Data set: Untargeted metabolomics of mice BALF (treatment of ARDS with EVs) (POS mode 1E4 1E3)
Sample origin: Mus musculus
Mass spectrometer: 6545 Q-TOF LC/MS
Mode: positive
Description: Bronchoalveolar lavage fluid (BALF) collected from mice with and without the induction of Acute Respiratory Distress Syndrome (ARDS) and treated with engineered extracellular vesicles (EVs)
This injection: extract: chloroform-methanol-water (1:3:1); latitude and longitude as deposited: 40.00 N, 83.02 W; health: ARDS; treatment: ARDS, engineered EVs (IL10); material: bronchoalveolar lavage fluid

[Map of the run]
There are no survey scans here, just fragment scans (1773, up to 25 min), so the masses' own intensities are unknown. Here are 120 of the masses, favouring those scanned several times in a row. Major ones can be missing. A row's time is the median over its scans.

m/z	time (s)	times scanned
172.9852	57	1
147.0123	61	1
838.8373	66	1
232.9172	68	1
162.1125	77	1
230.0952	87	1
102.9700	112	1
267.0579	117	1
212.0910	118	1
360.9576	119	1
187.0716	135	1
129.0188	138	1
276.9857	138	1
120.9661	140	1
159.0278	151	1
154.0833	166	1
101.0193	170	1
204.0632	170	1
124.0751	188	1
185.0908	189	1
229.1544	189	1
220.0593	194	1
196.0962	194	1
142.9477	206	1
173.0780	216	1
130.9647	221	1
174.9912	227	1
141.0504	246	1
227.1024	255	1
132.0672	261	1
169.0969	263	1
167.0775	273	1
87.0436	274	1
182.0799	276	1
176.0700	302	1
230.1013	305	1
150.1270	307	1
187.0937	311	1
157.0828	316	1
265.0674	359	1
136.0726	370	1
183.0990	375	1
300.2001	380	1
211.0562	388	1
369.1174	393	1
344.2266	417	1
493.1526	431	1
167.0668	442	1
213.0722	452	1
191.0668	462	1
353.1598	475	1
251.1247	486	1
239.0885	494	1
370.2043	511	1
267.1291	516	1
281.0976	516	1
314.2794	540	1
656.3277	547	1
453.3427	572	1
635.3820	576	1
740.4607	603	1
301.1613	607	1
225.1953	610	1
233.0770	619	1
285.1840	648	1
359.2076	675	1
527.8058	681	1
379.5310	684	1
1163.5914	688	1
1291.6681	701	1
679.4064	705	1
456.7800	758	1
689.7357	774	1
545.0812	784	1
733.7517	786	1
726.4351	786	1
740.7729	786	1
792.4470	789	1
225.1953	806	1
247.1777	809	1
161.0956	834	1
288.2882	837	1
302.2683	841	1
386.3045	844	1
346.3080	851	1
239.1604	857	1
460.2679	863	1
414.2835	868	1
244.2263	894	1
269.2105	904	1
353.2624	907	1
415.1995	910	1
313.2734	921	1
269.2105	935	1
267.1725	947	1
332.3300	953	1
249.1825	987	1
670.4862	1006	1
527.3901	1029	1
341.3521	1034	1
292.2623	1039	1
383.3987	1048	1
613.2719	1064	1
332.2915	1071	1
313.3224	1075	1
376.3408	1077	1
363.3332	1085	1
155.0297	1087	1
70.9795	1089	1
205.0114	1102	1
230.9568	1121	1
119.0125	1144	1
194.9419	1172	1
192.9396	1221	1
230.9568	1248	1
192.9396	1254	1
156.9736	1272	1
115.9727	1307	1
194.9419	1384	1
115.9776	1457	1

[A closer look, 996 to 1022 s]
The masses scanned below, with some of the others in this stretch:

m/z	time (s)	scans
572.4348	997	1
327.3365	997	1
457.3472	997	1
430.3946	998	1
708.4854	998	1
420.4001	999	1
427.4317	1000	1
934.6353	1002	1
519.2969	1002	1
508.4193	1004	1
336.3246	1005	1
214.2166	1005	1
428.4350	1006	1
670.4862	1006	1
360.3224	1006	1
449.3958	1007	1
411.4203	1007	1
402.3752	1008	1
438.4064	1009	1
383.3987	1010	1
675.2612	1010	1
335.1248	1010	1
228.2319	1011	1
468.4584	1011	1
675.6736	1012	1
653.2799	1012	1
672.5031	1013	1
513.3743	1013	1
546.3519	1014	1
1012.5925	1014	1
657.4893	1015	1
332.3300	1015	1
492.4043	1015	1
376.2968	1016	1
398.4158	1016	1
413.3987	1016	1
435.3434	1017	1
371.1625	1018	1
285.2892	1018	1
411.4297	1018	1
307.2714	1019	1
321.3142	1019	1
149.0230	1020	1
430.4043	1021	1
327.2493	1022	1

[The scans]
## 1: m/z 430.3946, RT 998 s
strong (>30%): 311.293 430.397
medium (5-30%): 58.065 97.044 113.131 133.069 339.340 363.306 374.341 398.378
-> Formula: undetermined. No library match.

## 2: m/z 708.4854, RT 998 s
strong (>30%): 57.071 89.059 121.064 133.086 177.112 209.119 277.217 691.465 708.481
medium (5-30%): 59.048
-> Formula: undetermined. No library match.

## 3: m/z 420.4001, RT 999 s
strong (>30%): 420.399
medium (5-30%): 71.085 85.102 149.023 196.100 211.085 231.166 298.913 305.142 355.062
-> Formula: undetermined. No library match.

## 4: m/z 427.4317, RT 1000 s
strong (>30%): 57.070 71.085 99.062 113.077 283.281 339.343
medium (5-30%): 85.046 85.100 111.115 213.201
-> Formula: undetermined. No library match.

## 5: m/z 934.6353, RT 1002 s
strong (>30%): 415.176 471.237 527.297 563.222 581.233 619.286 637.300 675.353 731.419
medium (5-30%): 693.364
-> Tentatively CC(C)(C)c1cc(CCC(=O)OCC(CO)(COC(=O)CCc2cc(C(C)(C)C)c(O)c(C(C)(C)C)c2)COC(=O)CCc2cc(C(C)(C)C)c(O)c(C(C)(C)C)c2)cc(C(C)(C)C)c1O (C56H84O10, [M+NH4]+). (p = 0.65).
Chance of each structure for C56H84O10 [M+NH4]+:
  CC(C)(C)c1cc(CCC(=O)OCC(CO)(COC(=O)CCc2cc(C(C)(C)C)c(O)c(C(C)(C)C)c2)COC(=O)CCc2cc(C(C)(C)C)c(O)c(C(C)(C)C)c2)cc(C(C)(C)C)c1O, p=0.65
  not listed, p=0.35
Fragment ions:
  693.364: C40H53O10+
  637.300: C36H45O10+
  581.233: C32H37O10+
  527.297: C31H43O7+
  471.237: C27H35O7+
  415.176: C23H27O7+

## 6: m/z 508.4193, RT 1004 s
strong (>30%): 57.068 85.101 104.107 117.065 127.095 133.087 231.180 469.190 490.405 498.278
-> Formula: undetermined. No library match.

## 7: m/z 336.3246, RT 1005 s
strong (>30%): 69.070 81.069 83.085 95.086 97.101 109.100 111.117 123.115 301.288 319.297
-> A weak lead: FA 22:2 amide, C22H41NO, [M+H]+. (p = 0.65).
Fragment ions:
  319.297: C22H39O+ (NH3 lost)
  301.288: C22H37+ (H2O + NH3 lost)
  111.117: C8H15+
  109.100: C8H13+
  97.101: C7H13+
  95.086: C7H11+
  83.085: C6H11+
  81.069: C6H9+
  69.070: C5H9+

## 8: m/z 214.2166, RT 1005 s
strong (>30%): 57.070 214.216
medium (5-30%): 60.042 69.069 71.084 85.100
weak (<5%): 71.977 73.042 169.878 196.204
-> Composition C13H28NO+; not identified further. (p = 1.00).
Fragment ions:
  214.216: C13H28NO+ precursor
  85.100: C6H13+ (C7H15NO lost)
  71.084: C5H11+ (C8H17NO lost)
  69.069: C5H9+ (C8H19NO lost)
  57.070: C4H9+ (C9H19NO lost)

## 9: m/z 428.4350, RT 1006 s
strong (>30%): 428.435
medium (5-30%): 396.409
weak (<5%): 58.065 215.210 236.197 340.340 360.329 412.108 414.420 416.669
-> Mass differences fit CH4O to 396.409. Formula: undetermined. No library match.

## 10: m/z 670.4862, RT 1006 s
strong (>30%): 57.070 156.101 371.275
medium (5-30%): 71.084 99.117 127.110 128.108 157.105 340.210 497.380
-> Formula: undetermined. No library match.

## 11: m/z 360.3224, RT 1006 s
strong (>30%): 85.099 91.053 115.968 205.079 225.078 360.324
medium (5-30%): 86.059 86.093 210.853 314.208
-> Tentative composition C22H43NNaO+. This ion alone may not settle the call. Some main peaks are unassigned, so the spectrum may be mixed.

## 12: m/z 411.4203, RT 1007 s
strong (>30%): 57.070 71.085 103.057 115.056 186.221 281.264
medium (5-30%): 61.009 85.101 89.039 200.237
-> Formula: undetermined. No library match.

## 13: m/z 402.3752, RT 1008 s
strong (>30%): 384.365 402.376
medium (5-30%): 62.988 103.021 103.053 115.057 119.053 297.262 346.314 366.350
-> Mass differences fit H2O to 384.365, C4H8 to 346.314. Formula: undetermined. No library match.

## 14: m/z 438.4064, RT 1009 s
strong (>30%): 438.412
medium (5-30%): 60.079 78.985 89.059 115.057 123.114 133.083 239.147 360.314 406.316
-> Formula: undetermined. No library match.

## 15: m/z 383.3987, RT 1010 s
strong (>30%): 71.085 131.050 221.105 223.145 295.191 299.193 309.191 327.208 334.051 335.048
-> Formula: undetermined. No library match.

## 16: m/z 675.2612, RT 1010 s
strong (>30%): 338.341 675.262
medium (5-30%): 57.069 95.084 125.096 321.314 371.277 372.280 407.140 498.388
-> Tentative composition C32H44NaO14+. (p = 0.59).
Fragment ions:
  675.262: C32H44NaO14+ precursor
  407.140: C13H27O14+
  125.096: C8H13O+
  57.069: C4H9+

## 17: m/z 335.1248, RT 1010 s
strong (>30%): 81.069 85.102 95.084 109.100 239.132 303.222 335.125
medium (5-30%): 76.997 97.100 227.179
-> Tentative composition C19H20NaO4+. This ion alone may not settle the call.

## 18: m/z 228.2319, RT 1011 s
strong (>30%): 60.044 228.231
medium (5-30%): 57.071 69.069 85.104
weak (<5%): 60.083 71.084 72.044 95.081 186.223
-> Ion C14H30NO+, likely [M+H]+ of C14H29NO; structure open. (p = 0.91).
Chance of each structure for C14H29NO [M+H]+:
  N-dodecylacetamide, CCCCCCCCCCCCNC(C)=O, p=0.48
  not listed, p=0.52
Fragment ions:
  228.231: C14H30NO+ precursor
  69.069: C5H9+ (C9H21NO lost)
  60.044: C2H6NO+ (C12H24 lost)
  57.071: C4H9+ (C10H21NO lost)

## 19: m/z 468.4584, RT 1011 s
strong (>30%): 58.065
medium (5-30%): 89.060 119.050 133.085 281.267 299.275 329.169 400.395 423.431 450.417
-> Tentative formulas, best first: C33H58N+ 0.25. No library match.

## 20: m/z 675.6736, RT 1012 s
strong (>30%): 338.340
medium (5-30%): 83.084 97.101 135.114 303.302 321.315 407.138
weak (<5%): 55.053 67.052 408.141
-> Composition C44H87N2O2+; not identified further. (p = 0.98).
Fragment ions:
  338.340: C22H44NO+
  321.315: C22H41O+
  97.101: C7H13+
  83.084: C6H11+

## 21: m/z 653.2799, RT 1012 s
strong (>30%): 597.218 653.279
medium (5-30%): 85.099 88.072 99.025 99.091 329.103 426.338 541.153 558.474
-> Mass differences fit C4H8 to 597.218. Formula: undetermined. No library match.

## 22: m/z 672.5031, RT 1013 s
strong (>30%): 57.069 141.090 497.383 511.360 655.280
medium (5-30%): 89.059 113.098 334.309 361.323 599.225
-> Tentative formulas, best first: C37H70NO9+ 0.28. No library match.

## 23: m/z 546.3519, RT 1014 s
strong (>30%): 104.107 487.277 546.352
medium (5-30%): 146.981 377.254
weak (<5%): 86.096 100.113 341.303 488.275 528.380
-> A weak lead: LPC 18:0, C26H54NO7P, [M+Na]+. (p = 0.68).
Fragment ions:
  546.352: C26H54NNaO7P+ precursor
  487.277: C23H45NaO7P+ (C3H9N lost)
  146.981: C2H5NaO4P+
  104.107: C5H14NO+

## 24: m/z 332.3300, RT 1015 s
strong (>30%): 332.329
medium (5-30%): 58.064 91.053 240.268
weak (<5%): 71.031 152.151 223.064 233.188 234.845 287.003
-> [M]+ of C23H42N; a weak lead is Benzyl-dimethyl-tetradecylammonium, CCCCCCCCCCCCCC[N+](C)(C)Cc1ccccc1 or something close to it. (p = 0.58).
Fragment ions:
  332.329: C23H42N+ precursor
  240.268: C16H34N+ (C7H8 lost)
  91.053: C7H7+
  58.064: C3H8N+

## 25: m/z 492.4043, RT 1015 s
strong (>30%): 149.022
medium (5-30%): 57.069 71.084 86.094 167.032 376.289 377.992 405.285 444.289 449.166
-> Tentative composition C30H54NO4+. Some main peaks are unassigned, so the spectrum may be mixed.

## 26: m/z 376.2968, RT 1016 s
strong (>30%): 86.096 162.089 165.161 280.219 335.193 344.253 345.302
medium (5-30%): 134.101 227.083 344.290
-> Formula: undetermined. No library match.

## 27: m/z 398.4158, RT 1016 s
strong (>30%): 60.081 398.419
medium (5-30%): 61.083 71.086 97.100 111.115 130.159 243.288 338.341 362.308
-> Tentative composition C25H53N2O+. What was isolated is the M+1 isotope of that ion. (p = 0.68)

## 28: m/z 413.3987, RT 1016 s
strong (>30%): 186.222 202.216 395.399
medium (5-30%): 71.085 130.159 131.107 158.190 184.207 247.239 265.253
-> Formula: undetermined. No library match.

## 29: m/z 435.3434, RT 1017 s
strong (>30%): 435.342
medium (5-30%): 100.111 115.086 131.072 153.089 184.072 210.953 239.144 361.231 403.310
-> Formula: undetermined. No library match.

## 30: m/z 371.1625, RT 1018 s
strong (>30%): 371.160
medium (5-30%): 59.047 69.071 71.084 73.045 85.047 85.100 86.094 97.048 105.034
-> Formula: undetermined. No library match.

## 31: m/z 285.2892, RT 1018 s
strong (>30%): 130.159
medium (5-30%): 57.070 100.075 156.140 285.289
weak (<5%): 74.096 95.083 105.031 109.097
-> [M+H]+ of C17H36N2O, probably 1,1,3,3-Tetrabutylurea, CCCCN(CCCC)C(O)=[N+](CCCC)CCCC. (p = 0.72).
Chance of each structure for C17H37N2O [M+H]+:
  1,1,3,3-Tetrabutylurea, CCCCN(CCCC)C(O)=[N+](CCCC)CCCC, p=0.72
  not listed, p=0.28
Fragment ions:
  285.289: C17H37N2O+ precursor
  130.159: C8H20N+ (C9H17NO lost)
  100.075: C5H10NO+ (C12H27N lost)
  74.096: C4H12N+
  57.070: C4H9+

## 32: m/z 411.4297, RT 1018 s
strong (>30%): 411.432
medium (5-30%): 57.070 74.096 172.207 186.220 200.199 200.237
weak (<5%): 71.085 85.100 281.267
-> Tentative composition C26H55N2O+. (p = 0.59).
Chance of each structure for C26H54N2O [M+H]+:
  pentacosylurea, CCCCCCCCCCCCCCCCCCCCCCCCCNC(N)=O, p=0.14
  23-methyltetracosylurea, CC(C)CCCCCCCCCCCCCCCCCCCCCCNC(N)=O, p=0.07
  not listed, p=0.79
Fragment ions:
  411.432: C26H55N2O+ precursor
  200.237: C13H30N+
  200.199: C12H26NO+
  186.220: C12H28N+
  172.207: C11H26N+
  85.100: C6H13+
  74.096: C4H12N+
  71.085: C5H11+
  57.070: C4H9+

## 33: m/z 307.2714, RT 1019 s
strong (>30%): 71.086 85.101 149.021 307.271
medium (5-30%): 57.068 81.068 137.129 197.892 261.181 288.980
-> Appears at about the same time as scan 31, and the two masses fit one molecule, C17H36N2O, as [M+H]+ there and [M+Na]+ here. The ion is then C17H36N2NaO+.
Fragment ions:
  307.271: C17H36N2NaO+ precursor
  85.101: C6H13+
  71.086: C5H11+

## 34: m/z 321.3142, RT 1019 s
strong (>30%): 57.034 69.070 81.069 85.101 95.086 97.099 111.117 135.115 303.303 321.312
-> Composition C22H41O+; not identified further. (p = 1.00).
Fragment ions:
  321.312: C22H41O+ precursor
  303.303: C22H39+ (H2O lost)
  111.117: C8H15+
  95.086: C7H11+
  85.101: C6H13+
  81.069: C6H9+
  69.070: C5H9+
  57.034: C3H5O+

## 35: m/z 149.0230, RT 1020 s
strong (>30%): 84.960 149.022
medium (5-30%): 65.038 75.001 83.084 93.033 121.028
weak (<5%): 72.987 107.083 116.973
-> Tentative composition C8H5O3+. Some main peaks are unassigned, so the spectrum may be mixed.

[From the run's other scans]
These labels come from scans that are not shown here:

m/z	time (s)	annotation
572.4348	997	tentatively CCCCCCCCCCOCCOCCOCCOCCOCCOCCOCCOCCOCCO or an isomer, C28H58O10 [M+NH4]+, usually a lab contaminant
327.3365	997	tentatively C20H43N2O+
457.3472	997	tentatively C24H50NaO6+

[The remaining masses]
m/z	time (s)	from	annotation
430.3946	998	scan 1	not assigned
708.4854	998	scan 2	not assigned
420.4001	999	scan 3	not assigned
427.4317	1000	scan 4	not assigned
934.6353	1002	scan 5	tentatively CC(C)(C)c1cc(CCC(=O)OCC(CO)(COC(=O)CCc2cc(C(C)(C)C)c(O)c(C(C)(C)C)c2)COC(=O)CCc2cc(C(C)(C)C)c(O)c(C(C)(C)C)c2)cc(C(C)(C)C)c1O, C56H84O10 [M+NH4]+, usually a lab contaminant
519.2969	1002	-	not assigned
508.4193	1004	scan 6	not assigned
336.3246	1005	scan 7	tentatively FA 22:2 amide, C22H41NO [M+H]+, usually a lab contaminant
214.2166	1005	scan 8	C13H28NO+
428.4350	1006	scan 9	not assigned
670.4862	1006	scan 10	not assigned
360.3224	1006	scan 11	tentatively C22H43NNaO+ (the spectrum may be mixed)
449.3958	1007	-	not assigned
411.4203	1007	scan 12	not assigned
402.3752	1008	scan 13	not assigned
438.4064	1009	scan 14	not assigned
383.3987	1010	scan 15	not assigned
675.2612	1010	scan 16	tentatively C32H44NaO14+
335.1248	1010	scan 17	tentatively C19H20NaO4+
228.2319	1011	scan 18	probably C14H29NO [M+H]+
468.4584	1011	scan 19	not assigned
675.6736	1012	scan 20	C44H87N2O2+
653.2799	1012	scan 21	not assigned
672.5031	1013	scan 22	not assigned
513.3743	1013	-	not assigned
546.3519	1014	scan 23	tentatively LPC 18:0, C26H54NO7P [M+Na]+
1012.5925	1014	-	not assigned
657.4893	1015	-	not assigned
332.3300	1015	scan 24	tentatively Benzyl-dimethyl-tetradecylammonium or an isomer, C23H42N [M]+, usually a lab contaminant
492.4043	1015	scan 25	tentatively C30H54NO4+ (the spectrum may be mixed)
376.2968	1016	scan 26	not assigned
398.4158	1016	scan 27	perhaps an isotope peak of C25H53N2O+
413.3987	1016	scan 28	not assigned
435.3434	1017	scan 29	not assigned
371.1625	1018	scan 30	not assigned
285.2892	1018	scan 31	likely 1,1,3,3-Tetrabutylurea, C17H36N2O [M+H]+, usually a lab contaminant
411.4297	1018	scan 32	tentatively C26H55N2O+
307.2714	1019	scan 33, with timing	probably [M+Na]+ of the molecule that gives 285.2892 (likely 1,1,3,3-Tetrabutylurea), usually a lab contaminant
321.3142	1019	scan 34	C22H41O+
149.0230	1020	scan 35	tentatively C8H5O3+ (the spectrum may be mixed)
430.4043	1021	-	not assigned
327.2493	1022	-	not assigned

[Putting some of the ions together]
- At 1018 s, 2 masses probably come from one molecule, likely 1,1,3,3-Tetrabutylurea (C17H36N2O), usually a lab contaminant: 285.2892 [M+H]+ and 307.2714 [M+Na]+.